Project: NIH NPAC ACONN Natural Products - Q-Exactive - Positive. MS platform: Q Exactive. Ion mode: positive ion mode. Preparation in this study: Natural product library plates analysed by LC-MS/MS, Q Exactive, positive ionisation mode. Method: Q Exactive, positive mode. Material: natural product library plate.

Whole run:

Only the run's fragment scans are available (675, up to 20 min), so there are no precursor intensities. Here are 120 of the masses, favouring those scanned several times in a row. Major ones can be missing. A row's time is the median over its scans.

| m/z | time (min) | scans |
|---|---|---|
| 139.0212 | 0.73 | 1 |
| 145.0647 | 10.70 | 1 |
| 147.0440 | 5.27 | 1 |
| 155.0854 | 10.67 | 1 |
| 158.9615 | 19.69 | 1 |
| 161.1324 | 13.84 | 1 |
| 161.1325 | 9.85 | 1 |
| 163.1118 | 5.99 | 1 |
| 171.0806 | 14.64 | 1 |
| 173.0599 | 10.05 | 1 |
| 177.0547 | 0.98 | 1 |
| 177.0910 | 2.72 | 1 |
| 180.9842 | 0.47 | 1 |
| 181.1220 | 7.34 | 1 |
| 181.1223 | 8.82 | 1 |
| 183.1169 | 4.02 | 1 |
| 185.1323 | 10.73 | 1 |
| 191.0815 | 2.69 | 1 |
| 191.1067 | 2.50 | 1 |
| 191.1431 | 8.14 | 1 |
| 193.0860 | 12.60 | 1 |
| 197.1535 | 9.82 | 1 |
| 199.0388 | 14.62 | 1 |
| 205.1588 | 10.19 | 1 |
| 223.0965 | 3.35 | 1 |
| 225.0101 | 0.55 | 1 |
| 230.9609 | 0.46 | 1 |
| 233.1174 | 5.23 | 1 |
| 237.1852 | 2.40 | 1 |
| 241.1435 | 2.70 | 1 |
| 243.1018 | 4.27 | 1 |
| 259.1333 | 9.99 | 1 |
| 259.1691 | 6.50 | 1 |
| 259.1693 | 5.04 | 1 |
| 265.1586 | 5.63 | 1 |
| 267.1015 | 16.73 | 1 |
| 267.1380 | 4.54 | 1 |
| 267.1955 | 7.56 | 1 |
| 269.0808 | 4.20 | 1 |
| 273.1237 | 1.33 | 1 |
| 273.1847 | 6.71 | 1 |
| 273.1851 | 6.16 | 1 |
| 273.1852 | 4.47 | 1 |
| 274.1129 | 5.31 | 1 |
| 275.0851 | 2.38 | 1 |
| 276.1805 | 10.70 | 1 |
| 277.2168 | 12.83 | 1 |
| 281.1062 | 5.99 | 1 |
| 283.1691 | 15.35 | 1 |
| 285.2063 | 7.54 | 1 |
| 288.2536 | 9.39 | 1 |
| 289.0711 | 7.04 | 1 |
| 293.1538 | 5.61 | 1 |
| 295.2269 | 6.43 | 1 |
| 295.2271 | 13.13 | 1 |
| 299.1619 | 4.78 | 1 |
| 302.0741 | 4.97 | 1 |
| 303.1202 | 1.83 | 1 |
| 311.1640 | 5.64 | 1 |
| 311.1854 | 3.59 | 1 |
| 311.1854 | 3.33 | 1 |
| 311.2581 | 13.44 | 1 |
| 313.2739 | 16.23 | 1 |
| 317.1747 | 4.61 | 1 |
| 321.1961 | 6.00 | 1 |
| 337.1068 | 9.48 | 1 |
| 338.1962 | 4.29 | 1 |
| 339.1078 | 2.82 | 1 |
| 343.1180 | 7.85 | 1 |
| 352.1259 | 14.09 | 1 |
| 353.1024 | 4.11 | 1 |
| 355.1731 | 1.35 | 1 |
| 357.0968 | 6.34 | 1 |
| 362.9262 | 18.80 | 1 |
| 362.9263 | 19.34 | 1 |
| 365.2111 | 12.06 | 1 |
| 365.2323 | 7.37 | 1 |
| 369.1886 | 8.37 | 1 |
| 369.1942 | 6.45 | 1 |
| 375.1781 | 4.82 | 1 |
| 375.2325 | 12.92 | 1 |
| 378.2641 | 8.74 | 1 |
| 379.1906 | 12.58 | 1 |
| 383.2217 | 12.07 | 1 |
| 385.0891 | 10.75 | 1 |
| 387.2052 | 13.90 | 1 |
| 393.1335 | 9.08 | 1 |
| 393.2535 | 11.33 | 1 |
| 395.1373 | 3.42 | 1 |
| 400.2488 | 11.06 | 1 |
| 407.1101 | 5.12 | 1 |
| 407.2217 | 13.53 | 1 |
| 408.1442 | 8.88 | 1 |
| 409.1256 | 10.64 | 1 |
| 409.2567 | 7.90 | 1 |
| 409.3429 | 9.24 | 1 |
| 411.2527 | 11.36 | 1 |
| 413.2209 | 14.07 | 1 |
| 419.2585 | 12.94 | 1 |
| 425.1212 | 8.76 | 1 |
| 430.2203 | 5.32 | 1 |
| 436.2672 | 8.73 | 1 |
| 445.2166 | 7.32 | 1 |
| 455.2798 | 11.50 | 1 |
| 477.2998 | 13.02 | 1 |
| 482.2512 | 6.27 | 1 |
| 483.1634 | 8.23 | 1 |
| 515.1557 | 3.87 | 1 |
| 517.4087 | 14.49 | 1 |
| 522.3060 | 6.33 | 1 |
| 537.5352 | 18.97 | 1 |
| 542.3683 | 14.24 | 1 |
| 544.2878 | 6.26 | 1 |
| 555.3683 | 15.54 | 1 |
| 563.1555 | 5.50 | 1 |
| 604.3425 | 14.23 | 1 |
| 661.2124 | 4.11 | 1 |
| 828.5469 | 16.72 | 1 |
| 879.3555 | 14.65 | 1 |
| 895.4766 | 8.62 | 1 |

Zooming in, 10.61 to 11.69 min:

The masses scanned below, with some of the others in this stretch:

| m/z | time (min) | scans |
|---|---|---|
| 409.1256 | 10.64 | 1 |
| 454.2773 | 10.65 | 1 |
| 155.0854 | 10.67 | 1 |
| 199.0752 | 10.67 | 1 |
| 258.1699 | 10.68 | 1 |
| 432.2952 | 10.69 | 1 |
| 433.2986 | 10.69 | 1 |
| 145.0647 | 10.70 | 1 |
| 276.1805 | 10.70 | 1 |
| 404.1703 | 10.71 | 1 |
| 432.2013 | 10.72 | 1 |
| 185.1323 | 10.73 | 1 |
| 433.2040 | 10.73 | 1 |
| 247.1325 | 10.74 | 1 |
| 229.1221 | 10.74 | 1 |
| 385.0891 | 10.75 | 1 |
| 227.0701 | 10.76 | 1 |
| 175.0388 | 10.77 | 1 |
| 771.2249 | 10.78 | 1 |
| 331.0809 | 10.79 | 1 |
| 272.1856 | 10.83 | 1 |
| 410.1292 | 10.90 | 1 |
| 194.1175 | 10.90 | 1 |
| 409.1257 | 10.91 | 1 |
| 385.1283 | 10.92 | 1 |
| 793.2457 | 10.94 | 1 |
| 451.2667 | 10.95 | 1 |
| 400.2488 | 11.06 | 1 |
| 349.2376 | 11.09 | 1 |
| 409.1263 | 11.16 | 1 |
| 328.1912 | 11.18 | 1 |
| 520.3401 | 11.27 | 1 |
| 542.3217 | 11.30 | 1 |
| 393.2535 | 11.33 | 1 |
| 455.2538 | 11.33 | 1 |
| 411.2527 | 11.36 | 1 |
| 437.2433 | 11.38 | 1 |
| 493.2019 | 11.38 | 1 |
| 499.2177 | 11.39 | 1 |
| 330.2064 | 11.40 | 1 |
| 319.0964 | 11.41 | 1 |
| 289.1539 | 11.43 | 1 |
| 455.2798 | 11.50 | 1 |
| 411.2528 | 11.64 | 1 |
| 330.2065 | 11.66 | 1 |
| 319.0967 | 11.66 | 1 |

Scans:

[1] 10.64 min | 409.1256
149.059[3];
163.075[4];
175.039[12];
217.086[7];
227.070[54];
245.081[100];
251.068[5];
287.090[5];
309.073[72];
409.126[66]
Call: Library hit: (9-acetyloxy-8,8-dimethyl-2-oxo-9,10-dihydropyrano[2,3-f]chromen-10-yl) (Z)-2-methylbut-2-enoate; C21H22O7; [M+Na]+; CC=C(C)C(=O)OC1c2c(ccc3ccc(=O)oc23)OC(C)(C)C1OC(C)=O.
Peak assignments: m/z 409.126 precursor | m/z 309.073 C16H14NaO5+ | m/z 287.090 C16H15O5+ (piece *C1c2c(ccc3ccc(=O)oc23)OC(C)(C)C1OC(C)=O) | m/z 251.068 C14H12NaO3+ | m/z 245.081 C14H13O4+ | m/z 227.070 C14H11O3+ | m/z 217.086 C13H13O3+ | m/z 175.039 C10H7O3+ | m/z 163.075 C10H11O2+ | m/z 149.059 C9H9O2+

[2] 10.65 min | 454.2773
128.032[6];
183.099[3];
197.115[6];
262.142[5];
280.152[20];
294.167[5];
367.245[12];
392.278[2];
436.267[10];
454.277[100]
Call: C22H41NO7, [M+Na]+: 3-hydroxy-2-[[3-(3-hydroxy-6-methyloctanoyl)oxy-8-methylnonanoyl]amino]propanoic acid or an isomer (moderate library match). CCC(C)CCC(O)CC(=O)OC(CCCCC(C)C)CC(=O)NC(CO)C(=O)O.
Peak assignments: m/z 454.277 precursor | m/z 436.267 C22H39NNaO6+ loss of H2O | m/z 392.278 C21H39NNaO4+ loss of CH2O3 | m/z 367.245 C19H36NaO5+ loss of C3H5NO2 | m/z 294.167 C14H25NNaO4+ | m/z 280.152 C13H23NNaO4+ | m/z 262.142 C13H21NNaO3+ | m/z 128.032 C3H7NNaO3+

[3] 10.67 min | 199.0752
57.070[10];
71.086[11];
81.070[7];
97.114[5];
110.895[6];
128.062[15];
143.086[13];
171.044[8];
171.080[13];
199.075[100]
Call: Ion formula probably C13H11O2+.
Peak assignments: m/z 199.075 precursor | m/z 171.080 C12H11O+ loss of CO | m/z 171.044 C11H7O2+ loss of C2H4 | m/z 143.086 C11H11+ loss of C2O2 | m/z 128.062 C10H8+•

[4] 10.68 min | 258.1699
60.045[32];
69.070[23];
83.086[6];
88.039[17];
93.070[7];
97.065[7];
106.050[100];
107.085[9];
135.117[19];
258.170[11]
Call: Composition C13H24NO4+; not identified further.
Peak assignments: m/z 258.170 precursor | m/z 135.117 C10H15+ | m/z 107.085 C8H11+ | m/z 106.050 C3H8NO3+ | m/z 97.065 C6H9O+ | m/z 93.070 C7H9+ | m/z 88.039 C3H6NO2+ | m/z 83.086 C6H11+ | m/z 69.070 C5H9+ | m/z 60.045 C2H6NO+

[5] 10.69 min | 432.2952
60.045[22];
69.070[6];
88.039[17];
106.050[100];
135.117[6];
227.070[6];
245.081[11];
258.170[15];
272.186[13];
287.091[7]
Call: Comes out with scan 2, and the two masses fit one molecule, C22H41NO7, as [M+Na]+ there and [M+H]+ here. So this ion is probably C22H42NO7+.
Peak assignments: m/z 272.186 C14H26NO4+ | m/z 258.170 C13H24NO4+ | m/z 135.117 C10H15+ | m/z 106.050 C3H8NO3+ | m/z 88.039 C3H6NO2+ | m/z 69.070 C5H9+ | m/z 60.045 C2H6NO+

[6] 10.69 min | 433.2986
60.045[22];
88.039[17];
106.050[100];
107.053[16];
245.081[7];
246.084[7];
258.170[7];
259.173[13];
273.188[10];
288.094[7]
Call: Fragments with one fitting formula: 106.050 C3H8NO3+, 88.039 C3H6NO2+, 60.045 C2H6NO+.

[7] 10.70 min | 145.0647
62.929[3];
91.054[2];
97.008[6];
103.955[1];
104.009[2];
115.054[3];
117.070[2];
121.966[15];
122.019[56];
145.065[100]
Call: Ion formula probably C10H9O+. Possibly formed in the source.

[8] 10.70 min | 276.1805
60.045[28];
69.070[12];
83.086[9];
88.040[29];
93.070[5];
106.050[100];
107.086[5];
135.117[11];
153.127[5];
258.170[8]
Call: C13H26NO5+; most likely C13H25NO5 as [M+H]+. No structure assigned.
Chance of each structure for C13H25NO5 [M+H]+: 3-hydroxydecanoyl serine, CCCCCCCC(O)CC(=O)NC(CO)C(=O)O: 0.20 | something else: 0.80
Peak assignments: m/z 258.170 C13H24NO4+ loss of H2O | m/z 153.127 C10H17O+ | m/z 135.117 C10H15+ | m/z 107.086 C8H11+ | m/z 106.050 C3H8NO3+ | m/z 93.070 C7H9+ | m/z 88.040 C3H6NO2+ | m/z 83.086 C6H11+ | m/z 69.070 C5H9+ | m/z 60.045 C2H6NO+

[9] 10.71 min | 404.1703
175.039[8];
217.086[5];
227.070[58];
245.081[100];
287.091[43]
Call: Comes out with scan 1, and together they fit one molecule, C21H22O7, as [M+Na]+ there and [M+NH4]+ here. Neutral formula C21H22O7 ([M+NH4]+); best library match (9-acetyloxy-8,8-dimethyl-2-oxo-9,10-dihydropyrano[2,3-f]chromen-10-yl) (Z)-2-methylbut-2-enoate, SMILES CC=C(C)C(=O)OC1c2c(ccc3ccc(=O)oc23)OC(C)(C)C1OC(C)=O.
Peak assignments: m/z 287.091 C16H15O5+ (piece *C1c2c(ccc3ccc(=O)oc23)OC(C)(C)C1OC(C)=O) | m/z 245.081 C14H13O4+ | m/z 227.070 C14H11O3+ | m/z 217.086 C13H13O3+ | m/z 175.039 C10H7O3+

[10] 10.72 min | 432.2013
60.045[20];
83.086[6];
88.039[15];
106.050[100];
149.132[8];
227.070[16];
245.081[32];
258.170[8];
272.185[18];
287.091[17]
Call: Ion formula probably C23H30NO7+.
Peak assignments: m/z 287.091 C16H15O5+ | m/z 258.170 C13H24NO4+ | m/z 245.081 C14H13O4+ | m/z 227.070 C14H11O3+ | m/z 149.132 C11H17+ | m/z 106.050 C3H8NO3+ | m/z 88.039 C3H6NO2+ | m/z 83.086 C6H11+ | m/z 60.045 C2H6NO+

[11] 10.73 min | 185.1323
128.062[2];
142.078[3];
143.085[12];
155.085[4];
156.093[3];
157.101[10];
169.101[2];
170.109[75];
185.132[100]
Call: Composition C14H17+; not identified further.
Peak assignments: m/z 185.132 precursor | m/z 170.109 C13H14+• | m/z 157.101 C12H13+ loss of C2H4 | m/z 155.085 C12H11+ loss of C2H6 | m/z 143.085 C11H11+ loss of C3H6

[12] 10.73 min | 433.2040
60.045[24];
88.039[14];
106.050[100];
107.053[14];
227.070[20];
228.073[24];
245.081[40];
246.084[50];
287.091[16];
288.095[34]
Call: Fragments with one fitting formula: 106.050 C3H8NO3+, 88.039 C3H6NO2+, 60.045 C2H6NO+.

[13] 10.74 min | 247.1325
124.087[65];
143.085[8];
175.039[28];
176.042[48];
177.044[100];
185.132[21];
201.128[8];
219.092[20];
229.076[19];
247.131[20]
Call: Composition C15H19O3+; not identified further. Another ion of the same compound would help confirm this.

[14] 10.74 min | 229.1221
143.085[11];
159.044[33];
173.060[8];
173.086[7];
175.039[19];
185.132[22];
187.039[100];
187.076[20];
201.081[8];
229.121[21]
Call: Composition C15H17O2+; not identified further.

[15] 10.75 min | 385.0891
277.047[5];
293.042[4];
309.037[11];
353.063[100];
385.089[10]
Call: Likely Pestalotether D, COC(=O)c1cc(OC)cc(O)c1Oc1cc(C)cc(O)c1C(=O)OC or a close isomer (C18H18O8, [M+Na]+).
Chance of each structure for C18H18O8 [M+Na]+: Pestalotether D, COC(=O)c1cc(OC)cc(O)c1Oc1cc(C)cc(O)c1C(=O)OC: 0.35 | Pestalotether E, COC(=O)c1cc(OC)cc(Oc2cc(C)cc(O)c2C(=O)OC)c1O: 0.12 | methyl asterrate, COC(=O)c1cc(O)cc(OC)c1Oc1cc(C)cc(O)c1C(=O)OC: 0.11 | something else: 0.42
Peak assignments: m/z 385.089 precursor | m/z 353.063 C17H14NaO7+ loss of CH4O | m/z 309.037 C15H10NaO6+ loss of C3H8O2 | m/z 293.042 C15H10NaO5+ loss of C3H8O3 | m/z 277.047 C15H10NaO4+

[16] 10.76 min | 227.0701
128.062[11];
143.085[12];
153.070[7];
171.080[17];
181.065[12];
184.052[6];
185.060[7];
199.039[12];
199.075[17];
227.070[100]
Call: Composition C14H11O3+; not identified further. Likely class: Coumarins and derivatives.
Peak assignments: m/z 227.070 precursor | m/z 199.075 C13H11O2+ loss of CO | m/z 199.039 C12H7O3+ loss of C2H4 | m/z 185.060 C12H9O2+ loss of C2H2O | m/z 184.052 C12H8O2+• | m/z 181.065 C13H9O+ loss of CH2O2 | m/z 171.080 C12H11O+ loss of C2O2 | m/z 153.070 C12H9+ loss of C2H2O3 | m/z 143.085 C11H11+ loss of C3O3 | m/z 128.062 C10H8+•

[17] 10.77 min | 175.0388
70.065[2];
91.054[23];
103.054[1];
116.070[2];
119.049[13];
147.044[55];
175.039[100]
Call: Composition C10H7O3+; not identified further.
Peak assignments: m/z 175.039 precursor | m/z 147.044 C9H7O2+ loss of CO | m/z 119.049 C8H7O+ loss of C2O2 | m/z 91.054 C7H7+ loss of C3O3

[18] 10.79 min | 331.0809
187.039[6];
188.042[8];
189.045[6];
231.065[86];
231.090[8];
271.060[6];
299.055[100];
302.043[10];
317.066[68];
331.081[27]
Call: Composition C17H15O7+; not identified further.
Peak assignments: m/z 331.081 precursor | m/z 317.066 C16H13O7+ loss of CH2 | m/z 302.043 C15H10O7+• | m/z 299.055 C16H11O6+ loss of CH4O | m/z 271.060 C15H11O5+ loss of C2H4O2 | m/z 231.065 C13H11O4+ | m/z 187.039 C11H7O3+

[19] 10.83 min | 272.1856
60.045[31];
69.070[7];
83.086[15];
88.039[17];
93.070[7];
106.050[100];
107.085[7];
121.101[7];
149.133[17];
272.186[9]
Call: C14H26NO4+; most likely C14H25NO4 as [M+H]+. No structure assigned.
Peak assignments: m/z 272.186 precursor | m/z 149.133 C11H17+ | m/z 121.101 C9H13+ | m/z 107.085 C8H11+ | m/z 106.050 C3H8NO3+ | m/z 93.070 C7H9+ | m/z 88.039 C3H6NO2+ | m/z 83.086 C6H11+ | m/z 69.070 C5H9+ | m/z 60.045 C2H6NO+

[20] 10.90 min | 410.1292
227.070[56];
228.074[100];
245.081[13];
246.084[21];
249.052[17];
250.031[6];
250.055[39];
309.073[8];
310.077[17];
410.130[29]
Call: Composition C21H22NaO7+; not identified further. The selected precursor is its M+1 isotope peak.

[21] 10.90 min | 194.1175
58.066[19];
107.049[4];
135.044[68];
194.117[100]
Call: [M]+ of C11H16NO2; best candidate, uncertain: (4-carboxyphenyl)methyl-trimethylazanium, C[N+](C)(C)Cc1ccc(C(=O)O)cc1.
Chance of each structure for C11H16NO2 [M]+: (4-carboxyphenyl)methyl-trimethylazanium, C[N+](C)(C)Cc1ccc(C(=O)O)cc1: 0.58 | (3-carboxyphenyl)methyl-trimethylazanium, C[N+](C)(C)Cc1cccc(C(=O)O)c1: 0.06 | something else: 0.36
Peak assignments: m/z 194.117 precursor | m/z 135.044 C8H7O2+ loss of C3H9N | m/z 107.049 C7H7O+ loss of C4H9NO | m/z 58.066 C3H8N+

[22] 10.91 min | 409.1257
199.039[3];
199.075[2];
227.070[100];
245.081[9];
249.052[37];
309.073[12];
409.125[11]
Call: C21H22NaO7+; most likely C21H22O7 as [M+Na]+. No structure assigned. Likely class: Coumarins and derivatives.
Chance of each structure for C21H22O7 [M+Na]+: CC=C(C)C(=O)OC1C(OC(C)=O)c2c(ccc3ccc(=O)oc23)OC1(C)C: 0.11 | CC=C(C)C(=O)OC1c2c(ccc3ccc(=O)oc23)OC(C)(C)C1OC(C)=O: 0.06 | Peucenidin, CC(=O)OC1c2c(ccc3ccc(=O)oc23)OC1C(C)(C)OC(=O)C=C(C)C: 0.05 | Edultin, CC=C(C)C(=O)OC1c2c(ccc3ccc(=O)oc23)OC1C(C)(C)OC(C)=O: 0.04 | something else: 0.74
Peak assignments: m/z 409.125 precursor | m/z 309.073 C16H14NaO5+ | m/z 249.052 C14H10NaO3+ | m/z 245.081 C14H13O4+ | m/z 227.070 C14H11O3+

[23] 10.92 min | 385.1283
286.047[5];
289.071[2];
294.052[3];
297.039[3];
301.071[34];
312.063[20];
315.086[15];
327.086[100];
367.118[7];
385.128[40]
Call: C21H20O7, [M+H]+: COc1c2c(c(O)c3c(=O)c4c(OC)cccc4oc13)C1CCCC(C)(O2)O1 or an isomer (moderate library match).
Peak assignments: m/z 385.128 precursor | m/z 367.118 C21H19O6+ loss of H2O | m/z 327.086 C18H15O6+ loss of C3H6O | m/z 315.086 C17H15O6+ loss of C4H6O | m/z 312.063 C17H12O6+• | m/z 301.071 C16H13O6+ loss of C5H8O | m/z 289.071 C15H13O6+ loss of C6H8O

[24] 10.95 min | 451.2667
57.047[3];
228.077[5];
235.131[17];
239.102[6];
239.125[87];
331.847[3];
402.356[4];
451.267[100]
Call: Ion formula probably C23H40NaO7+.
Peak assignments: m/z 451.267 precursor | m/z 239.125 C11H20NaO4+ | m/z 235.131 C12H20NaO3+

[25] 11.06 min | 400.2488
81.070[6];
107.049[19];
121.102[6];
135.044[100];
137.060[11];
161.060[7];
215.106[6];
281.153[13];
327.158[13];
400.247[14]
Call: Composition C24H34NO4+; not identified further.
Peak assignments: m/z 400.247 precursor | m/z 327.158 C20H23O4+ loss of C4H11N | m/z 281.153 C19H21O2+ | m/z 215.106 C14H15O2+ | m/z 161.060 C10H9O2+ | m/z 137.060 C8H9O2+ | m/z 135.044 C8H7O2+ | m/z 121.102 C9H13+ | m/z 107.049 C7H7O+ | m/z 81.070 C6H9+

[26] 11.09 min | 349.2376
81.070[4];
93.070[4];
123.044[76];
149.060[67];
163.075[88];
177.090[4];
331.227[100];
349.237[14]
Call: Composition C21H33O4+; not identified further.
Peak assignments: m/z 349.237 precursor | m/z 331.227 C21H31O3+ loss of H2O | m/z 163.075 C10H11O2+ | m/z 149.060 C9H9O2+ | m/z 123.044 C7H7O2+

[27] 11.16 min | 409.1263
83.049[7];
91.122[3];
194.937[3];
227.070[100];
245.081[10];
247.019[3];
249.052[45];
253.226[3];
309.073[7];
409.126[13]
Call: C21H22NaO7+; most likely C21H22O7 as [M+Na]+. No structure assigned.
Chance of each structure for C21H22O7 [M+Na]+: CC=C(C)C(=O)OC1C(OC(C)=O)c2c(ccc3ccc(=O)oc23)OC1(C)C: 0.11 | CC=C(C)C(=O)OC1c2c(ccc3ccc(=O)oc23)OC(C)(C)C1OC(C)=O: 0.06 | Peucenidin, CC(=O)OC1c2c(ccc3ccc(=O)oc23)OC1C(C)(C)OC(=O)C=C(C)C: 0.05 | Edultin, CC=C(C)C(=O)OC1c2c(ccc3ccc(=O)oc23)OC1C(C)(C)OC(C)=O: 0.04 | something else: 0.74
Peak assignments: m/z 409.126 precursor | m/z 309.073 C16H14NaO5+ | m/z 249.052 C14H10NaO3+ | m/z 245.081 C14H13O4+ | m/z 227.070 C14H11O3+ | m/z 83.049 C5H7O+

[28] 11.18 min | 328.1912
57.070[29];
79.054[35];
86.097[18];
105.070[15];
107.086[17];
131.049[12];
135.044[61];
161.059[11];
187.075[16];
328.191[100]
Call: Composition C20H26NO3+; not identified further. Likely class: Benzodioxoles.
Peak assignments: m/z 328.191 precursor | m/z 187.075 C12H11O2+ | m/z 161.059 C10H9O2+ | m/z 135.044 C8H7O2+ | m/z 131.049 C9H7O+ | m/z 107.086 C8H11+ | m/z 105.070 C8H9+ | m/z 86.097 C5H12N+ | m/z 79.054 C6H7+ | m/z 57.070 C4H9+

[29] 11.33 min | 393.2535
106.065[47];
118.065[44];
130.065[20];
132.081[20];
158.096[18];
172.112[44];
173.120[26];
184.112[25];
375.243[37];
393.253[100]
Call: Composition C25H33N2O2+; not identified further.
Peak assignments: m/z 393.253 precursor | m/z 375.243 C25H31N2O+ loss of H2O | m/z 184.112 C13H14N+ | m/z 173.120 C12H15N+• | m/z 172.112 C12H14N+ | m/z 158.096 C11H12N+ | m/z 132.081 C9H10N+ | m/z 130.065 C9H8N+ | m/z 118.065 C8H8N+ | m/z 106.065 C7H8N+

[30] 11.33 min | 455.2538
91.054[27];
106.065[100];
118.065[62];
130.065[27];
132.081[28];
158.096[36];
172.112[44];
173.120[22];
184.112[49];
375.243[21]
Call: C26H35N2O5+; most likely C26H34N2O5 as [M+H]+. No structure assigned.
Chance of each structure for C26H34N2O5 [M+H]+: O=C(O)CCCCCCc1ccccc1N=[N+]([O-])c1ccccc1CCCCCCC(=O)O: 0.29 | something else: 0.71
Peak assignments: m/z 375.243 C25H31N2O+ loss of CH4O4 | m/z 184.112 C13H14N+ | m/z 173.120 C12H15N+• | m/z 172.112 C12H14N+ | m/z 158.096 C11H12N+ | m/z 132.081 C9H10N+ | m/z 130.065 C9H8N+ | m/z 118.065 C8H8N+ | m/z 106.065 C7H8N+ | m/z 91.054 C7H7+

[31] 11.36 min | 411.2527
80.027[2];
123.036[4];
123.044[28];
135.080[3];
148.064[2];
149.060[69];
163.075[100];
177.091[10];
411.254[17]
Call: C26H35O4+; most likely C26H34O4 as [M+H]+. No structure assigned.
Chance of each structure for C26H34O4 [M+H]+: Oc1cc(O)cc(CCC=CCC=CCCCCCCCc2cc(O)cc(O)c2)c1 (in silico): 0.17 | something else: 0.83
Peak assignments: m/z 411.254 precursor | m/z 177.091 C11H13O2+ | m/z 163.075 C10H11O2+ | m/z 149.060 C9H9O2+ | m/z 123.044 C7H7O2+

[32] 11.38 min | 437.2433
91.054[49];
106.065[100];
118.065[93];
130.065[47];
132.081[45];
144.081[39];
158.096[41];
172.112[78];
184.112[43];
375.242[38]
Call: Elutes with scan 30, and the two masses fit one molecule, C26H34N2O5, as [M+H]+ there and [M+H-H2O]+ here. The ion is then C26H33N2O4+.
Chance of each structure for C26H34N2O5 [M+H-H2O]+: O=C(O)CCCCCCc1ccccc1N=[N+]([O-])c1ccccc1CCCCCCC(=O)O: 0.10 | something else: 0.90
Peak assignments: m/z 375.242 C25H31N2O+ loss of CH2O3 | m/z 184.112 C13H14N+ | m/z 172.112 C12H14N+ | m/z 158.096 C11H12N+ | m/z 144.081 C10H10N+ | m/z 132.081 C9H10N+ | m/z 130.065 C9H8N+ | m/z 118.065 C8H8N+ | m/z 106.065 C7H8N+ | m/z 91.054 C7H7+

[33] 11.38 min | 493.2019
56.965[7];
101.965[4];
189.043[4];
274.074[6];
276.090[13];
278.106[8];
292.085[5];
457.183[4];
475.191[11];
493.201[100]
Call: Precursor loses H2O to 475.191.

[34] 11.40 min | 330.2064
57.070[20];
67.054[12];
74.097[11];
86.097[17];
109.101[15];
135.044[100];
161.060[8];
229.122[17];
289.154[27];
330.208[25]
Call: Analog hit: 4,5-Dihydropiperlonguminine | CC(C)CNC(=O)C=CCCc1ccc2c(c1)OCO2 | [M+H]+ | delta +54.0470 | +C4H6. Likely C20H27NO3, observed as [M+H]+. The formula is firmer than the structure.
Peak assignments: m/z 330.208 precursor | m/z 229.122 C15H17O2+ | m/z 161.060 C10H9O2+ | m/z 135.044 C8H7O2+ | m/z 109.101 C8H13+ | m/z 86.097 C5H12N+ | m/z 74.097 C4H12N+ | m/z 57.070 C4H9+

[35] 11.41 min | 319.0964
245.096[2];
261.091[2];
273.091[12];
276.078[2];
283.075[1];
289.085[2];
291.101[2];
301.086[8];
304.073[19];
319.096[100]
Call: Composition C20H15O4+; not identified further.
Peak assignments: m/z 319.096 precursor | m/z 304.073 C19H12O4+• | m/z 301.086 C20H13O3+ loss of H2O | m/z 291.101 C19H15O3+ loss of CO | m/z 289.085 C19H13O3+ loss of CH2O | m/z 283.075 C20H11O2+ loss of 2 H2O | m/z 276.078 C18H12O3+• | m/z 273.091 C19H13O2+ loss of CH2O2 | m/z 261.091 C18H13O2+ loss of C2H2O2 | m/z 245.096 C18H13O+ loss of C2H2O3

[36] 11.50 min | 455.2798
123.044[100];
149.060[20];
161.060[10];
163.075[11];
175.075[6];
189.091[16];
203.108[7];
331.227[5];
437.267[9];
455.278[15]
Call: C28H39O5+; most likely C28H38O5 as [M+H]+. No structure assigned.
Chance of each structure for C28H38O5 [M+H]+: O=C(CCCC=CCCCCCCCCCc1cc(O)cc(O)c1)Cc1cc(O)cc(O)c1 (in silico): 0.08 | COc1cc(O)cc(C(=O)CCCCCCCCC=CCCCCc2cc(O)cc(O)c2)c1 (in silico): 0.05 | something else: 0.87
Peak assignments: m/z 455.278 precursor | m/z 437.267 C28H37O4+ loss of H2O | m/z 331.227 C21H31O3+ | m/z 203.108 C13H15O2+ | m/z 189.091 C12H13O2+ | m/z 175.075 C11H11O2+ | m/z 163.075 C10H11O2+ | m/z 161.060 C10H9O2+ | m/z 149.060 C9H9O2+ | m/z 123.044 C7H7O2+

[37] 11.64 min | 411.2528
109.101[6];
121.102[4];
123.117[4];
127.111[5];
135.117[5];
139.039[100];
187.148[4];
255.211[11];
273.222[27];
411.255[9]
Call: Ion formula probably C26H35O4+.
Chance of each structure for C26H34O4 [M+H]+: Cc1cc(=O)c2c(o1)OC1(C)CCC3C4(C)C=CC(=O)C(C)(C)C4CCC3(C)C1C2 (in silico): 0.11 | CC1=CCC2C3(C)CCC(=O)C(C)(C)C3CCC2(C)C12Cc1c(cc(C)oc1=O)O2 (in silico): 0.03 | something else: 0.86
Peak assignments: m/z 411.255 precursor | m/z 273.222 C19H29O+ | m/z 255.211 C19H27+ | m/z 187.148 C14H19+ | m/z 139.039 C7H7O3+ | m/z 135.117 C10H15+ | m/z 127.111 C8H15O+ | m/z 123.117 C9H15+ | m/z 121.102 C9H13+ | m/z 109.101 C8H13+

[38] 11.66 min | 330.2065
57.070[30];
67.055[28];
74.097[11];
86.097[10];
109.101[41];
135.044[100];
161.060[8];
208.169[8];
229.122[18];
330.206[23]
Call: [M+H]+ of C20H27NO3; a weak lead is Retrofractamide C, CC(C)CNC(=O)C=CCCCCC=Cc1ccc2c(c1)OCO2 or something close to it.
Chance of each structure for C20H27NO3 [M+H]+: Retrofractamide C, CC(C)CNC(=O)C=CCCCCC=Cc1ccc2c(c1)OCO2: 0.28 | CCC(C)NC(=O)C=CCCCCC=Cc1ccc2c(c1)OCO2 (in silico): 0.06 | something else: 0.66
Peak assignments: m/z 330.206 precursor | m/z 229.122 C15H17O2+ | m/z 208.169 C13H22NO+ | m/z 161.060 C10H9O2+ | m/z 135.044 C8H7O2+ | m/z 109.101 C8H13+ | m/z 86.097 C5H12N+ | m/z 74.097 C4H12N+ | m/z 67.055 C5H7+ | m/z 57.070 C4H9+

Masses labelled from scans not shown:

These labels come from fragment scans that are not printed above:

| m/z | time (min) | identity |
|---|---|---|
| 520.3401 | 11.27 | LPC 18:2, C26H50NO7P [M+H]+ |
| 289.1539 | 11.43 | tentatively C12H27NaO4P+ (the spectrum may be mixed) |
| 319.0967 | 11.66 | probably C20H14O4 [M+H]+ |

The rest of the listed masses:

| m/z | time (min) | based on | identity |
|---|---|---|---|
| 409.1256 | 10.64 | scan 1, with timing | probably [M+Na]+ of the molecule that gives 404.1703 (C21H22O7) |
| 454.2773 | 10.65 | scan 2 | tentatively 3-hydroxy-2-[[3-(3-hydroxy-6-methyloctanoyl)oxy-8-methylnonanoyl]amino]propanoic acid or an isomer, C22H41NO7 [M+Na]+ |
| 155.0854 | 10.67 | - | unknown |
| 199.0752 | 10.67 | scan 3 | tentatively C13H11O2+ |
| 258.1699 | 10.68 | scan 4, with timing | probably [M+H-H2O]+ of the molecule that gives 276.1805 (C13H25NO5) |
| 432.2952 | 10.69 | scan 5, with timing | probably [M+H]+ of the molecule that gives 454.2773 (C22H41NO7) |
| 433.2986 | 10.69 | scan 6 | unknown |
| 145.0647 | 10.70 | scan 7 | tentatively C10H9O+ |
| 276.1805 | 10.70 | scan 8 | probably C13H25NO5 [M+H]+ |
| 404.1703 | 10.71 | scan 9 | putatively (9-acetyloxy-8,8-dimethyl-2-oxo-9,10-dihydropyrano[2,3-f]chromen-10-yl) (Z)-2-methylbut-2-enoate, C21H22O7 [M+NH4]+ |
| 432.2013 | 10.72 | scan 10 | tentatively C23H30NO7+ |
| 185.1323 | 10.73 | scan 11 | C14H17+ |
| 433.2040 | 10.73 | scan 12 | unknown |
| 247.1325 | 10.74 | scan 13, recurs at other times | probably C15H19O3+ (perhaps background, or a peak's tail) |
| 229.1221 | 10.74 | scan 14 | probably C15H17O2+ |
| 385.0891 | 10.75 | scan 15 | likely Pestalotether D or an isomer, C18H18O8 [M+Na]+ |
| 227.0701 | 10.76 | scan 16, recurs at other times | C14H11O3+ (perhaps background, or a peak's tail) |
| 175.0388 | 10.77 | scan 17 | C10H7O3+ |
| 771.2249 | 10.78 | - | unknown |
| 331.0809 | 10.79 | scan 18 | C17H15O7+ |
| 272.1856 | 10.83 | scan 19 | probably C14H25NO4 [M+H]+ |
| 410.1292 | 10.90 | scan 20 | perhaps an isotope peak of C21H22NaO7+ |
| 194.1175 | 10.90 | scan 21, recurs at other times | tentatively (4-carboxyphenyl)methyl-trimethylazanium, C11H16NO2 [M]+, usually a lab contaminant (perhaps background, or a peak's tail) |
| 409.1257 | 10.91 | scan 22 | probably C21H22O7 [M+Na]+ |
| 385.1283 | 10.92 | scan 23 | tentatively COc1c2c(c(O)c3c(=O)c4c(OC)cccc4oc13)C1CCCC(C)(O2)O1 or an isomer, C21H20O7 [M+H]+ |
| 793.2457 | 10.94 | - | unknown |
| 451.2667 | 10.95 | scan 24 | tentatively C23H40NaO7+ |
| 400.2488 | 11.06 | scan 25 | C24H34NO4+ |
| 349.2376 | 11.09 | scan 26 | C21H33O4+ |
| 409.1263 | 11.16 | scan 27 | probably C21H22O7 [M+Na]+ |
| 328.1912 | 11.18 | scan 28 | C20H26NO3+ |
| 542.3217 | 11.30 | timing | probably [M+Na]+ of the molecule that gives 520.3401 (LPC 18:2) |
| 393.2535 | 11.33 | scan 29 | C25H33N2O2+ |
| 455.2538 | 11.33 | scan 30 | probably C26H34N2O5 [M+H]+ |
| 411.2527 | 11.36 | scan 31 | probably C26H34O4 [M+H]+ |
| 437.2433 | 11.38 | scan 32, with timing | probably [M+H-H2O]+ of the molecule that gives 455.2538 (C26H34N2O5) |
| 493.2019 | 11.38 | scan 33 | unknown |
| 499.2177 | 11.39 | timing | probably [M+2Na-H]+ of the molecule that gives 455.2538 (C26H34N2O5) |
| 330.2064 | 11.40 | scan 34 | probably C20H27NO3 [M+H]+ |
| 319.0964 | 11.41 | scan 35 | C20H15O4+ |
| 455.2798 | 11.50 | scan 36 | probably C28H38O5 [M+H]+ |
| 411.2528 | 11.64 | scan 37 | tentatively C26H35O4+ |
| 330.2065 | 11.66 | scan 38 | tentatively Retrofractamide C or an isomer, C20H27NO3 [M+H]+ |

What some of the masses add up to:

- At 10.65 min, 2 masses probably come from one molecule, tentatively 3-hydroxy-2-[[3-(3-hydroxy-6-methyloctanoyl)oxy-8-methylnonanoyl]amino]propanoic acid or an isomer (C22H41NO7): 454.2773 [M+Na]+ and 432.2952 [M+H]+.
- At 10.70 min, 2 masses probably come from one molecule, C13H25NO5: 276.1805 [M+H]+ and 258.1699 [M+H-H2O]+.
- At 10.71 min, 2 masses probably come from one molecule, putatively (9-acetyloxy-8,8-dimethyl-2-oxo-9,10-dihydropyrano[2,3-f]chromen-10-yl) (Z)-2-methylbut-2-enoate (C21H22O7): 404.1703 [M+NH4]+ and 409.1256 [M+Na]+.
- At 11.27 min, 2 masses probably come from one molecule, LPC 18:2 (C26H50NO7P): 520.3401 [M+H]+ and 542.3217 [M+Na]+.
- At 11.33 min, 3 masses probably come from one molecule, C26H34N2O5: 455.2538 [M+H]+, 437.2433 [M+H-H2O]+ and 499.2177 [M+2Na-H]+.